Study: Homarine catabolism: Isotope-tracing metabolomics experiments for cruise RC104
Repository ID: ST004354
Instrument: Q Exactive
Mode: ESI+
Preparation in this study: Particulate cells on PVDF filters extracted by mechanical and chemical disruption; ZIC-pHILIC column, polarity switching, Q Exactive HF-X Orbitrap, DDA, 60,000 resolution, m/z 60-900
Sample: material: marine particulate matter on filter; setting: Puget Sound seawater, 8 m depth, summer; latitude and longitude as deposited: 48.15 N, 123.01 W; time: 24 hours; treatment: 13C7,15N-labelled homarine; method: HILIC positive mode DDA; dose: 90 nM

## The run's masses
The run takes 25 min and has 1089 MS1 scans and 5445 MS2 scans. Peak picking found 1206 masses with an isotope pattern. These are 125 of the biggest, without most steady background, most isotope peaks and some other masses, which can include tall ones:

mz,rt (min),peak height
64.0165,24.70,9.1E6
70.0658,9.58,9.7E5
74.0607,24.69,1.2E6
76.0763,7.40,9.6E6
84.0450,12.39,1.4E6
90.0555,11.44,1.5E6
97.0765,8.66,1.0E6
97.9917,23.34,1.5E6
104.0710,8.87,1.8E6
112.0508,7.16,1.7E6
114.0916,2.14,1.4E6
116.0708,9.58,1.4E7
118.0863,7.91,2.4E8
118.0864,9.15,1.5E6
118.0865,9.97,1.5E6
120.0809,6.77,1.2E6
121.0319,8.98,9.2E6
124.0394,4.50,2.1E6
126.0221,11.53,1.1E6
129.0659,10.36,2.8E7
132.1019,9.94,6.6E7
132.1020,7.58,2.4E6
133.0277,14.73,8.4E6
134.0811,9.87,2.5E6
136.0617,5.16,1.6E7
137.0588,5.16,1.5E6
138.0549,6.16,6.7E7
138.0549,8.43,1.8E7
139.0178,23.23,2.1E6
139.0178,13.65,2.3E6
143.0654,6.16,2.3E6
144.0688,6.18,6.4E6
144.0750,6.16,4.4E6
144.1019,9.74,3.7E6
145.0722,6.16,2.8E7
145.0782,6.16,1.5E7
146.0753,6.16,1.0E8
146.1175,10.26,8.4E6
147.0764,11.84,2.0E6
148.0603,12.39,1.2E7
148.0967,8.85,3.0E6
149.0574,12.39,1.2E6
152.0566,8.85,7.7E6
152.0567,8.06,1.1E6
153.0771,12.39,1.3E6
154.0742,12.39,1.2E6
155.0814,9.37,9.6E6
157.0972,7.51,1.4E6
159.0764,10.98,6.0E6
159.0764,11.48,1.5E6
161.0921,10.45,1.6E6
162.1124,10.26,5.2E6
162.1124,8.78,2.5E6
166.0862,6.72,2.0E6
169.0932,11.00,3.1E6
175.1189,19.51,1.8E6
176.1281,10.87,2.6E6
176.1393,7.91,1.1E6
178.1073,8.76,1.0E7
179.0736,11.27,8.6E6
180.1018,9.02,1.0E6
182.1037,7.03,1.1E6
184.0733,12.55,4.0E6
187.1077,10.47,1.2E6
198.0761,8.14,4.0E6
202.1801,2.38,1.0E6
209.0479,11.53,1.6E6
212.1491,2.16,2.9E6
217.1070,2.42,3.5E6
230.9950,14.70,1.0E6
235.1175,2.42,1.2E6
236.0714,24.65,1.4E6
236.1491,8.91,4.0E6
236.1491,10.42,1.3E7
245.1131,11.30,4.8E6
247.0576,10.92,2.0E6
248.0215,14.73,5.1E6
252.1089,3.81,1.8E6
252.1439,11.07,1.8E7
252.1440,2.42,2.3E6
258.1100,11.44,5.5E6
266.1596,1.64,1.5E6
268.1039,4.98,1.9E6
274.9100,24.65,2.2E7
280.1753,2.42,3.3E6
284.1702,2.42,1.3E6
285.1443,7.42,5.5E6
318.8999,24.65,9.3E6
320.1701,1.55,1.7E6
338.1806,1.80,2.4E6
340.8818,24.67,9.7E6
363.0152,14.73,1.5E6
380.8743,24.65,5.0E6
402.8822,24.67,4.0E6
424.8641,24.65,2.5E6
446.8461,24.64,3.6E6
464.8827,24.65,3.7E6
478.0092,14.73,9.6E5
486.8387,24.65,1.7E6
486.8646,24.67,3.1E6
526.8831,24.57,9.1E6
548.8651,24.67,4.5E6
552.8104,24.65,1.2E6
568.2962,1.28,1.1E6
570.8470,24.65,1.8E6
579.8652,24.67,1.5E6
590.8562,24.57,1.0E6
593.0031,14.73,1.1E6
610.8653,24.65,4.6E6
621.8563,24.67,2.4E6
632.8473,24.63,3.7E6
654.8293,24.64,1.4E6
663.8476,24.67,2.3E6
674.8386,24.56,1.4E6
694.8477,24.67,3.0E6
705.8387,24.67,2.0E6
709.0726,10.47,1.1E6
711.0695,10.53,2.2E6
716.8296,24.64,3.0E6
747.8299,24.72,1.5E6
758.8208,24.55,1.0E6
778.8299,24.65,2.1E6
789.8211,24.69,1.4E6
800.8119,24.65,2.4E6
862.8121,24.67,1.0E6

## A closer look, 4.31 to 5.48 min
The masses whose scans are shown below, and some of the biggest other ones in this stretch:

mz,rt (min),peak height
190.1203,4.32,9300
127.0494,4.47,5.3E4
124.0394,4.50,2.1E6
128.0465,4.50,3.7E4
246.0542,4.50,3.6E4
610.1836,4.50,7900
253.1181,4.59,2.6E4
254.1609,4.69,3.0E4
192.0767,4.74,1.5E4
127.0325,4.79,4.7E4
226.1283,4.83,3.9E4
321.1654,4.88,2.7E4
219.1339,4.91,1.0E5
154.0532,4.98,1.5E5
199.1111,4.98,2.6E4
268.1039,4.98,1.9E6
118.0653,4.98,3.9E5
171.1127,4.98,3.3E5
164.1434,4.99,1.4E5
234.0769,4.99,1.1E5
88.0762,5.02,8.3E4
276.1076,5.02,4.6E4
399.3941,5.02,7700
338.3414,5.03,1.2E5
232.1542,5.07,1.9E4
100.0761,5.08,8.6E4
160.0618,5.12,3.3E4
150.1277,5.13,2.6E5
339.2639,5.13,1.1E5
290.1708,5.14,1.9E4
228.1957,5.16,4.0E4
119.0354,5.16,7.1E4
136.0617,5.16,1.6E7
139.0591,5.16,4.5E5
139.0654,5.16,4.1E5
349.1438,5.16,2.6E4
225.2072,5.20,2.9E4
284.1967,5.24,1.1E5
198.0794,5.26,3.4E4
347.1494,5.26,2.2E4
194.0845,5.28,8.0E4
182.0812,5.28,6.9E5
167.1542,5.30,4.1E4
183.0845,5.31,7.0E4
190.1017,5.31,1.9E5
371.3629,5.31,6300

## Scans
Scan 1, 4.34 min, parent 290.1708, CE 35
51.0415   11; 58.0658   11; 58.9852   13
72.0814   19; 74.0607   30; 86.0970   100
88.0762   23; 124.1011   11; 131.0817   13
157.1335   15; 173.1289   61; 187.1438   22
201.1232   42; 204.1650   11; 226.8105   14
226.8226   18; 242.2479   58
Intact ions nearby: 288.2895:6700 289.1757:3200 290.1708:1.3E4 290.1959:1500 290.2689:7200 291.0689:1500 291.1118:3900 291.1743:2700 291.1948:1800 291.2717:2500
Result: Best ion formula, uncertain: C12H24N3O5+. (p = 0.71).
Ranked candidates for C12H23N3O5 [M+H]+:
  Leu-Ser-Ala, CC(C)CC(N)C(=O)NC(CO)C(=O)NC(C)C(=O)O (0.10)
  Ser-Ile-Ala, CCC(C)C(NC(=O)C(N)CO)C(=O)NC(C)C(=O)O (0.09)
  Ser-Leu-Ala, CC(C)CC(NC(=O)C(N)CO)C(=O)NC(C)C(=O)O (0.04)
  other (0.77)
Peak assignments:
  201.1232 = C9H17N2O3+ loss of C3H7NO2
  187.1438 = C9H19N2O2+
  173.1289 = C8H17N2O2+
  157.1335 = C8H17N2O+
  131.0817 = C5H11N2O2+
  88.0762 = C4H10NO+
  86.0970 = C5H12N+
  74.0607 = C3H8NO+
  72.0814 = C4H10N+
  58.0658 = C3H8N+

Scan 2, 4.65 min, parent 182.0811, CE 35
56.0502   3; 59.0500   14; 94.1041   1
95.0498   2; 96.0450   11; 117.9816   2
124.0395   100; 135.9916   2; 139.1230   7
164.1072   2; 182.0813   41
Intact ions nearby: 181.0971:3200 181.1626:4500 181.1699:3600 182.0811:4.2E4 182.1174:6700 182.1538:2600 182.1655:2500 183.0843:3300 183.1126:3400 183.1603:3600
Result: Likely formula C9H11NO3 ([M+H]+, ion C9H12NO3+). (p = 0.91).
Ranked candidates for C9H11NO3 [M+H]+:
  2-methoxyethyl pyridine-2-carboxylate, COCCOC(=O)c1ccccn1 (0.19)
  3-hydroxypropyl pyridine-2-carboxylate, O=C(OCCCO)c1ccccn1 (0.06)
  other (0.75)
Peak assignments:
  182.0813 = precursor
  124.0395 = C6H6NO2+ loss of C3H6O
  96.0450 = C5H6NO+ loss of C4H6O2
  59.0500 = C3H7O+

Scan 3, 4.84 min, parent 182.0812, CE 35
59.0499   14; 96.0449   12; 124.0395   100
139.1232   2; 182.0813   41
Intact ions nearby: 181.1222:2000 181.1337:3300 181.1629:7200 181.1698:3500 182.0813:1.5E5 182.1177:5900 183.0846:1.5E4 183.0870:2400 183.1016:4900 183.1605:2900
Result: Likely formula C9H11NO3 ([M+H]+, ion C9H12NO3+). (p = 0.91).
Ranked candidates for C9H11NO3 [M+H]+:
  2-methoxyethyl pyridine-2-carboxylate, COCCOC(=O)c1ccccn1 (0.19)
  3-hydroxypropyl pyridine-2-carboxylate, O=C(OCCCO)c1ccccn1 (0.06)
  other (0.75)
Peak assignments:
  182.0813 = precursor
  124.0395 = C6H6NO2+ loss of C3H6O
  96.0449 = C5H6NO+ loss of C4H6O2
  59.0499 = C3H7O+

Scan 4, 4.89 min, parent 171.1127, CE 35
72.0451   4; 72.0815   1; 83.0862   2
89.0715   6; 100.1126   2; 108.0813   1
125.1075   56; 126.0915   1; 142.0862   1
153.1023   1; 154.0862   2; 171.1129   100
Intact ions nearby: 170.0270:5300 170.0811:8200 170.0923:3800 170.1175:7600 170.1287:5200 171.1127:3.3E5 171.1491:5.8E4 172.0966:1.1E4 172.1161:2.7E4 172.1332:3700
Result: Likely formula C8H14N2O2 ([M+H]+, ion C8H15N2O2+). (p = 0.85).
Peak assignments:
  171.1129 = precursor
  125.1075 = C7H13N2+ loss of CH2O2
  89.0715 = C3H9N2O+ loss of C5H6O
  72.0451 = C3H6NO+ loss of C5H9NO

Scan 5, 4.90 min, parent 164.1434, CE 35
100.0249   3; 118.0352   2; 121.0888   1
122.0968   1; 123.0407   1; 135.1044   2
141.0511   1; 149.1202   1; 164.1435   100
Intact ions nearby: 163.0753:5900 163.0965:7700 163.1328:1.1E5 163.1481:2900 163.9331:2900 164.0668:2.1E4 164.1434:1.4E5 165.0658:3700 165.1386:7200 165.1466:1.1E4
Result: Best ion formula, uncertain: C11H18N+.

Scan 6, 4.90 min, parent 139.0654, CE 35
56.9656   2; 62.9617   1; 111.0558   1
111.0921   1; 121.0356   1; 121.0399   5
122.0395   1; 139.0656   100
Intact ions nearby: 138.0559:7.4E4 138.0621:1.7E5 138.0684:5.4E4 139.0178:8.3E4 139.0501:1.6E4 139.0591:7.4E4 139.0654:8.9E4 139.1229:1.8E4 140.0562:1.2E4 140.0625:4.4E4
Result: No confident match or formula. The spectrum may be mixed.

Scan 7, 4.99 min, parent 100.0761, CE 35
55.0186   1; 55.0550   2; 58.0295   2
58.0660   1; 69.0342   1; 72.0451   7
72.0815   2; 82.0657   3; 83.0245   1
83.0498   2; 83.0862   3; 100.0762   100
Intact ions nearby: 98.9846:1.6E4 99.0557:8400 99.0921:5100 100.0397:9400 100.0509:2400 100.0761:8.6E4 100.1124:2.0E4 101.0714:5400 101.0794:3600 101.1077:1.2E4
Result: Likely formula C5H9NO ([M+H]+, ion C5H10NO+). (p = 0.88).
Ranked candidates for C5H9NO [M+H]+:
  Butyl isocyanate, CCCCN=C=O (0.17)
  4-ethylazetidin-2-one, CCC1CC(=O)N1 (0.07)
  other (0.76)
Peak assignments:
  100.0762 = precursor
  83.0498 = C5H7O+ loss of NH3
  82.0657 = C5H8N+ loss of H2O
  72.0815 = C4H10N+ loss of CO
  72.0451 = C3H6NO+ loss of C2H4
  69.0342 = C4H5O+ loss of CH5N
  58.0660 = C3H8N+ loss of C2H2O
  58.0295 = C2H4NO+ loss of C3H6
  55.0550 = C4H7+ loss of CH3NO
  55.0186 = C3H3O+ loss of C2H7N

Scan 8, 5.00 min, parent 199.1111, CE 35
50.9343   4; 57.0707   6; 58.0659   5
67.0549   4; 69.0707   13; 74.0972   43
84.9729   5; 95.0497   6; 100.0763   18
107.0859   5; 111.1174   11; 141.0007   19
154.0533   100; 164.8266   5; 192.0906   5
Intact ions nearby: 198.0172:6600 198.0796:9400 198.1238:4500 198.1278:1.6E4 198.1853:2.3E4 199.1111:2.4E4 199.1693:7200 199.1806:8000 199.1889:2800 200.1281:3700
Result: Neutral losses: C2H7N to 154.0533. Low-mass fragments fit 111.1174 C8H15+, 95.0497 C6H7O+, 74.0972 C4H12N+.

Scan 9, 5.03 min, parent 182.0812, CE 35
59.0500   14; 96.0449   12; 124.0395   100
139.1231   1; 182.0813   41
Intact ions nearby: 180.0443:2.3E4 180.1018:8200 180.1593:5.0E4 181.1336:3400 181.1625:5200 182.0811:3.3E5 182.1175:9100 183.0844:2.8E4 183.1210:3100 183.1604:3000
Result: Likely formula C9H11NO3 ([M+H]+, ion C9H12NO3+). (p = 0.91).
Ranked candidates for C9H11NO3 [M+H]+:
  2-methoxyethyl pyridine-2-carboxylate, COCCOC(=O)c1ccccn1 (0.19)
  3-hydroxypropyl pyridine-2-carboxylate, O=C(OCCCO)c1ccccn1 (0.06)
  other (0.75)
Peak assignments:
  182.0813 = precursor
  124.0395 = C6H6NO2+ loss of C3H6O
  96.0449 = C5H6NO+ loss of C4H6O2
  59.0500 = C3H7O+

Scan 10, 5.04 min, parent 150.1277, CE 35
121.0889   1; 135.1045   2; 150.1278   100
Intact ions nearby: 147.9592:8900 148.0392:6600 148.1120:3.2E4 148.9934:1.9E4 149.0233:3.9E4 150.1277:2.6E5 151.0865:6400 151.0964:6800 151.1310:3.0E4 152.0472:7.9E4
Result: The ion is C10H16N+. (p = 1.00).
Peak assignments:
  150.1278 = precursor
  135.1045 = C9H13N+•
  121.0889 = C8H11N+•

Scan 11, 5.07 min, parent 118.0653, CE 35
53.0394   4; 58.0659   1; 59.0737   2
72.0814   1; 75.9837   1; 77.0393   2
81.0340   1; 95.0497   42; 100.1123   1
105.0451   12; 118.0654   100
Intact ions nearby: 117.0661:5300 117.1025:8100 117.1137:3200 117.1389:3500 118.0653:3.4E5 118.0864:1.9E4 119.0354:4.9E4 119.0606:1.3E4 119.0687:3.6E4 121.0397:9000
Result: Best ion formula, uncertain: C8H8N+.

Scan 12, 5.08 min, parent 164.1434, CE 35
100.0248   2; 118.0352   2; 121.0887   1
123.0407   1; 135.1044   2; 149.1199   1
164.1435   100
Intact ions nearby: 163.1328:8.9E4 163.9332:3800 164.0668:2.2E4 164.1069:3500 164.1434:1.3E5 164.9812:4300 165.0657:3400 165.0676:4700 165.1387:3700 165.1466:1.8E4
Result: Best ion formula, uncertain: C11H18N+.

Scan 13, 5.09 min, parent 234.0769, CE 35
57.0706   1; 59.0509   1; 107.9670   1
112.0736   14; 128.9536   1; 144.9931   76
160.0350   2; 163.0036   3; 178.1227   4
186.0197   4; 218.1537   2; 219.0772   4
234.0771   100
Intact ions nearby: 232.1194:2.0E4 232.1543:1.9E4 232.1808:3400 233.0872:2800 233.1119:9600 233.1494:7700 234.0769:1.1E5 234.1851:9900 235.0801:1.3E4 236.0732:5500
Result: [M+Na]+ of C7H17NO4S; best candidate, uncertain: C[N+](C)(CCO)CCCS(=O)(=O)[O-]. (p = 0.54).
Ranked candidates for C7H17NO4S [M+Na]+:
  C[N+](C)(CCO)CCCS(=O)(=O)[O-] (0.54)
  other (0.46)
Peak assignments:
  234.0771 = precursor
  163.0036 = C3H8NaO4S+ loss of C4H9N
  144.9931 = C3H6NaO3S+ loss of C4H11NO
  112.0736 = C4H11NNaO+

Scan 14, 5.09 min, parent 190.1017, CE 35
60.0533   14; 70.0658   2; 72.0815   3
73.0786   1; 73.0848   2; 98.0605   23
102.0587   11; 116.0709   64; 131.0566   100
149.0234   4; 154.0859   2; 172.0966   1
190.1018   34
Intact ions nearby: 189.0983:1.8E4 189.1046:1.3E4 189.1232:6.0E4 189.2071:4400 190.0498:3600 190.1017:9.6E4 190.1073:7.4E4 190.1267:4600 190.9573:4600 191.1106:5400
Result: Low-mass fragments fit 98.0605 C5H8NO+.

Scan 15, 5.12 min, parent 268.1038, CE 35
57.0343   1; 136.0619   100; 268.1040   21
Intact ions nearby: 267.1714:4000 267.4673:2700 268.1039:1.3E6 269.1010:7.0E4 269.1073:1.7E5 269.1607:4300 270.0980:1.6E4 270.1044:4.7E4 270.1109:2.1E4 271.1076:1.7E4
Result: The ion is C10H14N5O4+. A better scan would help confirm this. (p = 0.97).
Ranked candidates for C10H13N5O4 [M+H]+:
  2-(hydroxymethyl)-5-(2-imino-1H-purin-9-yl)oxolane-3,4-diol, N=c1nc2c(c[nH]1)ncn2C1OC(CO)C(O)C1O (0.29)
  2-(6-aminopurin-9-yl)-5-methoxyoxolane-3,4-diol, COC1OC(n2cnc3c(N)ncnc32)C(O)C1O (0.09)
  Adenosine, Nc1ncnc2c1ncn2C1OC(CO)C(O)C1O (0.08)
  2-(hydroxymethyl)-5-(6-imino-7H-purin-1-yl)oxolane-3,4-diol, N=c1c2[nH]cnc2ncn1C1OC(CO)C(O)C1O (0.03)
  other (0.51)
Peak assignments:
  268.1040 = precursor
  136.0619 = C5H6N5+

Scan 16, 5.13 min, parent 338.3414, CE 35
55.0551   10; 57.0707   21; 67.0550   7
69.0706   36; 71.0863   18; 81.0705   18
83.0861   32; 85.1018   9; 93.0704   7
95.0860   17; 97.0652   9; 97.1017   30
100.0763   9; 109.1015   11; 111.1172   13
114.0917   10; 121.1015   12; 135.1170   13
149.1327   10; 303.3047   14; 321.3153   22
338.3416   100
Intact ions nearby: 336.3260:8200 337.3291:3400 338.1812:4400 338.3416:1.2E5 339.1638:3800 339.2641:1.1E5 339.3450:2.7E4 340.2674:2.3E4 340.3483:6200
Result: Likely formula C22H43NO ([M+H]+, ion C22H44NO+). (p = 0.94).
Peak assignments:
  338.3416 = precursor
  321.3153 = C22H41O+ loss of NH3
  303.3047 = C22H39+ loss of H2O + NH3
  149.1327 = C11H17+
  135.1170 = C10H15+
  121.1015 = C9H13+
  114.0917 = C6H12NO+
  111.1172 = C8H15+
  109.1015 = C8H13+
  100.0763 = C5H10NO+
  97.1017 = C7H13+
  97.0652 = C6H9O+
  95.0860 = C7H11+
  93.0704 = C7H9+
  85.1018 = C6H13+
  83.0861 = C6H11+
  81.0705 = C6H9+
  71.0863 = C5H11+
  69.0706 = C5H9+
  67.0550 = C5H7+
  57.0707 = C4H9+
  55.0551 = C4H7+

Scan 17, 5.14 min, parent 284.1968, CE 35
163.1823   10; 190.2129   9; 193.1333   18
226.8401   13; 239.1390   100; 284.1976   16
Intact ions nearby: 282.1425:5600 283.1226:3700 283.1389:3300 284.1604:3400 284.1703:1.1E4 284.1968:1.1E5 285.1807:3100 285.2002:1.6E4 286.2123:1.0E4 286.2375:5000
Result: Best ion formula, uncertain: C14H26N3O3+. (p = 0.59).
Peak assignments:
  284.1976 = precursor
  239.1390 = C12H19N2O3+ loss of C2H7N
  193.1333 = C11H17N2O+ loss of C3H9NO2

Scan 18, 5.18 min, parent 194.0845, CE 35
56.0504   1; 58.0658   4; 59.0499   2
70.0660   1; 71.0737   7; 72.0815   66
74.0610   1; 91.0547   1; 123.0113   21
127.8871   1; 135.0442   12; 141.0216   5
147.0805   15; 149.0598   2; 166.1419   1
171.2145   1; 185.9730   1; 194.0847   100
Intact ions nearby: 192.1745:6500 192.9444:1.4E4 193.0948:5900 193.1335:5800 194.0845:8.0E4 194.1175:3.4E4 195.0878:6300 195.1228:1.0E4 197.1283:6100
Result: Best ion formula, uncertain: C7H16NO3S+. (p = 0.77).
Peak assignments:
  194.0847 = precursor
  123.0113 = C3H7O3S+ loss of C4H9N
  72.0815 = C4H10N+
  58.0658 = C3H8N+

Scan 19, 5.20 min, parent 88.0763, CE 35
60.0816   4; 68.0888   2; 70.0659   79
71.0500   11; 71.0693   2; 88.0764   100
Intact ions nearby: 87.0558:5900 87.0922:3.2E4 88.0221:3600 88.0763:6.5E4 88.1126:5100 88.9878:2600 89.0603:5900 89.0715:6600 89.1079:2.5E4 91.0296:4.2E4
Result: Neutral losses: NH3 to 71.0500, H2O to 70.0659.

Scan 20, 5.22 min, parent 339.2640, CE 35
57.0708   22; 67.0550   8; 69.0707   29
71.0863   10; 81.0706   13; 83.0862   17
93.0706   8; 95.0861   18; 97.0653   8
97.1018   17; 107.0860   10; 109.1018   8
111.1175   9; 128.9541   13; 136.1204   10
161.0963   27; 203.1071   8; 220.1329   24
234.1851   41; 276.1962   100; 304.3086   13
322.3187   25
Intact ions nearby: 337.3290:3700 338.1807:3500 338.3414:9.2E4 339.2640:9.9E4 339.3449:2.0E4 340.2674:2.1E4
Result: Low-mass fragments fit 111.1175 C8H15+, 109.1018 C8H13+, 107.0860 C8H11+, 97.1018 C7H13+, 97.0653 C6H9O+, 95.0861 C7H11+, 93.0706 C7H9+, 83.0862 C6H11+, 81.0706 C6H9+, 71.0863 C5H11+.

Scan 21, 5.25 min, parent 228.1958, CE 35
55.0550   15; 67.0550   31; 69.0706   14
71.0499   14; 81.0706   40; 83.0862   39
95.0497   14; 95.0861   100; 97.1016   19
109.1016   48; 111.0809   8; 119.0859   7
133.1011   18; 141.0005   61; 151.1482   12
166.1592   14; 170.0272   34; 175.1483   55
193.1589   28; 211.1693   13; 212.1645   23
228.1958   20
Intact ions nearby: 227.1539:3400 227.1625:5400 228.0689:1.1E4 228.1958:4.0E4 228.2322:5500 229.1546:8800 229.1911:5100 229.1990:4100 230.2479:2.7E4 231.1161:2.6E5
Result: Likely formula C13H25NO2 ([M+H]+, ion C13H26NO2+). (p = 0.73).
Ranked candidates for C13H25NO2 [M+H]+:
  13-aminotridec-8-enoic acid, NCCCCC=CCCCCCCC(=O)O (0.33)
  other (0.67)
Peak assignments:
  228.1958 = precursor
  212.1645 = C12H22NO2+ loss of CH4
  211.1693 = C13H23O2+ loss of NH3
  193.1589 = C13H21O+ loss of H2O + NH3
  175.1483 = C13H19+ loss of 2 H2O + NH3
  166.1592 = C11H20N+ loss of C2H6O2
  151.1482 = C11H19+ loss of C2H7NO2
  133.1011 = C10H13+
  119.0859 = C9H11+
  111.0809 = C7H11O+
  109.1016 = C8H13+
  97.1016 = C7H13+
  95.0861 = C7H11+
  95.0497 = C6H7O+
  83.0862 = C6H11+
  81.0706 = C6H9+
  71.0499 = C4H7O+
  69.0706 = C5H9+
  67.0550 = C5H7+
  55.0550 = C4H7+

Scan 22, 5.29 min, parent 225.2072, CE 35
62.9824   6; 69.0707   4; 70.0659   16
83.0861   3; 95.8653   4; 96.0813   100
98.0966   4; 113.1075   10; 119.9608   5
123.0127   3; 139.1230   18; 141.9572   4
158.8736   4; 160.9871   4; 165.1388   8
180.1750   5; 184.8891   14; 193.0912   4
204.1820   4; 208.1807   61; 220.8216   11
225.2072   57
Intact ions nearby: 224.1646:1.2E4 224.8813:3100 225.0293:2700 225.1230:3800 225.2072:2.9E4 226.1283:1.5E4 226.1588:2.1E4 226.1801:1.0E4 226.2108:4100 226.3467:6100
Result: Likely formula C12H24N4 ([M+H]+, ion C12H25N4+). (p = 0.90).
Ranked candidates for C12H24N4 [M+H]+:
  CC1CC2NC(C)NC3NC(C)CC(N1)C23 (0.14)
  5,12-dimethyl-1,4,8,11-tetrazacyclotetradeca-4,11-diene, CC1=NCCNCCC(C)=NCCNCC1 (0.10)
  CC1CC2NC(C)CC3NC(C)CC(N1)N32 (0.04)
  other (0.72)
Peak assignments:
  225.2072 = precursor
  208.1807 = C12H22N3+ loss of NH3
  165.1388 = C10H17N2+ loss of C2H8N2
  139.1230 = C8H15N2+ loss of C4H10N2
  113.1075 = C6H13N2+
  96.0813 = C6H10N+
  70.0659 = C4H8N+

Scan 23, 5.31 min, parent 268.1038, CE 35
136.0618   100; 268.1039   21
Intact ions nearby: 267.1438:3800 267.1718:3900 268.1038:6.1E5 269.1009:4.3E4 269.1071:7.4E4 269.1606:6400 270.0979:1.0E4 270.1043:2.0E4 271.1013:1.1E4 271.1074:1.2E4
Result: The ion is C10H14N5O4+. A better scan would help confirm this. (p = 0.92).
Ranked candidates for C10H13N5O4 [M+H]+:
  2-(hydroxymethyl)-5-(2-imino-1H-purin-9-yl)oxolane-3,4-diol, N=c1nc2c(c[nH]1)ncn2C1OC(CO)C(O)C1O (0.11)
  Adenosine, Nc1ncnc2c1ncn2C1OC(CO)C(O)C1O (0.06)
  2-(6-aminopurin-9-yl)-5-methoxyoxolane-3,4-diol, COC1OC(n2cnc3c(N)ncnc32)C(O)C1O (0.06)
  other (0.77)
Peak assignments:
  268.1039 = precursor
  136.0618 = C5H6N5+

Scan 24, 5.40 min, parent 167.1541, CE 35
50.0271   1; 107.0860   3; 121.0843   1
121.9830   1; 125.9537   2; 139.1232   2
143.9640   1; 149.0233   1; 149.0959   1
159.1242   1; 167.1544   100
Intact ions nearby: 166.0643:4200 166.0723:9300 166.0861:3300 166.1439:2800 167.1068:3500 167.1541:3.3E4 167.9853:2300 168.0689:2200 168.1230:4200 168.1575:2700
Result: Best ion formula, uncertain: C10H19N2+.

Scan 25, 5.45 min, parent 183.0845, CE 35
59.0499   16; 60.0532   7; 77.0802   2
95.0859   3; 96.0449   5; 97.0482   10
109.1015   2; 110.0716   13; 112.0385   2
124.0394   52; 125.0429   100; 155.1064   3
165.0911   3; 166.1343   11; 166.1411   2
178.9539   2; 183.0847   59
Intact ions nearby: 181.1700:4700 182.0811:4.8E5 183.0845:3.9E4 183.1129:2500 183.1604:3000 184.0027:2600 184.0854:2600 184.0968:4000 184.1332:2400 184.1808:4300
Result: The ion is C9H12NO3+. The selected precursor is its M+1 isotope peak.

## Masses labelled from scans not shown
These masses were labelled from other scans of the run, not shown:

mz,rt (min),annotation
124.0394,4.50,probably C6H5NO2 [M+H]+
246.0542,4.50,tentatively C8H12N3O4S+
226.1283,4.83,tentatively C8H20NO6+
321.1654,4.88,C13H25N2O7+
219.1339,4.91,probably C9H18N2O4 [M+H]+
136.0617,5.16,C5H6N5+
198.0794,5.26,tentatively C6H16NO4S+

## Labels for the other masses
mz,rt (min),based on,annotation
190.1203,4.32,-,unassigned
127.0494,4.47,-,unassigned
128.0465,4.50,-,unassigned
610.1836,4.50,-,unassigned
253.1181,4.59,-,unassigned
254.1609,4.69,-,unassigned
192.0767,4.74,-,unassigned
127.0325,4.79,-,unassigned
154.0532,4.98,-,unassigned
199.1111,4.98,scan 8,unassigned
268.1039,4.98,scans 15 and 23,probably C10H14N5O4+
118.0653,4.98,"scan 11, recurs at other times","tentatively C8H8N+ (perhaps background, or a peak's tail)"
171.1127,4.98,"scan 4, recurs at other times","probably C8H14N2O2 [M+H]+ (perhaps background, or a peak's tail)"
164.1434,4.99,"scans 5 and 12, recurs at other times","tentatively C11H18N+ (perhaps background, or a peak's tail)"
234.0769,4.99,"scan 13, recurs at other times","tentatively C[N+](C)(CCO)CCCS(=O)(=O)[O-], C7H17NO4S [M+Na]+, usually a lab contaminant (perhaps background, or a peak's tail)"
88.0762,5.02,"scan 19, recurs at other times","unassigned (perhaps background, or a peak's tail)"
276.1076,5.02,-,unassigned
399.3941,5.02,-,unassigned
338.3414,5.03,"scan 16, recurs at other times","probably C22H43NO [M+H]+ (perhaps background, or a peak's tail)"
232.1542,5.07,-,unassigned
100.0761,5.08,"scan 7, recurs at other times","probably C5H9NO [M+H]+ (perhaps background, or a peak's tail)"
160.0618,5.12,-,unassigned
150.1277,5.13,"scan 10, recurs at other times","C10H16N+ (perhaps background, or a peak's tail)"
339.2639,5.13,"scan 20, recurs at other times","unassigned (perhaps background, or a peak's tail)"
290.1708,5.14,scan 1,tentatively C12H24N3O5+
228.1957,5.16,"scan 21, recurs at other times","probably C13H25NO2 [M+H]+ (perhaps background, or a peak's tail)"
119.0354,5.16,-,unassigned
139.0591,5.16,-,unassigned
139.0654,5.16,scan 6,unassigned
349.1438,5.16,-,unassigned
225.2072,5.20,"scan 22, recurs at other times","probably C12H24N4 [M+H]+ (perhaps background, or a peak's tail)"
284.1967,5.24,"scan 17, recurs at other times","tentatively C14H26N3O3+ (perhaps background, or a peak's tail)"
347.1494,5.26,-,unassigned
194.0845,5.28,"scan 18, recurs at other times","tentatively C7H16NO3S+ (perhaps background, or a peak's tail)"
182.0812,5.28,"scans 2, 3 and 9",probably C9H11NO3 [M+H]+
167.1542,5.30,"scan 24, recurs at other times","tentatively C10H19N2+ (perhaps background, or a peak's tail)"
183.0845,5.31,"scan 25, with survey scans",probably an isotope peak of 182.0812
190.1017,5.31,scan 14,unassigned
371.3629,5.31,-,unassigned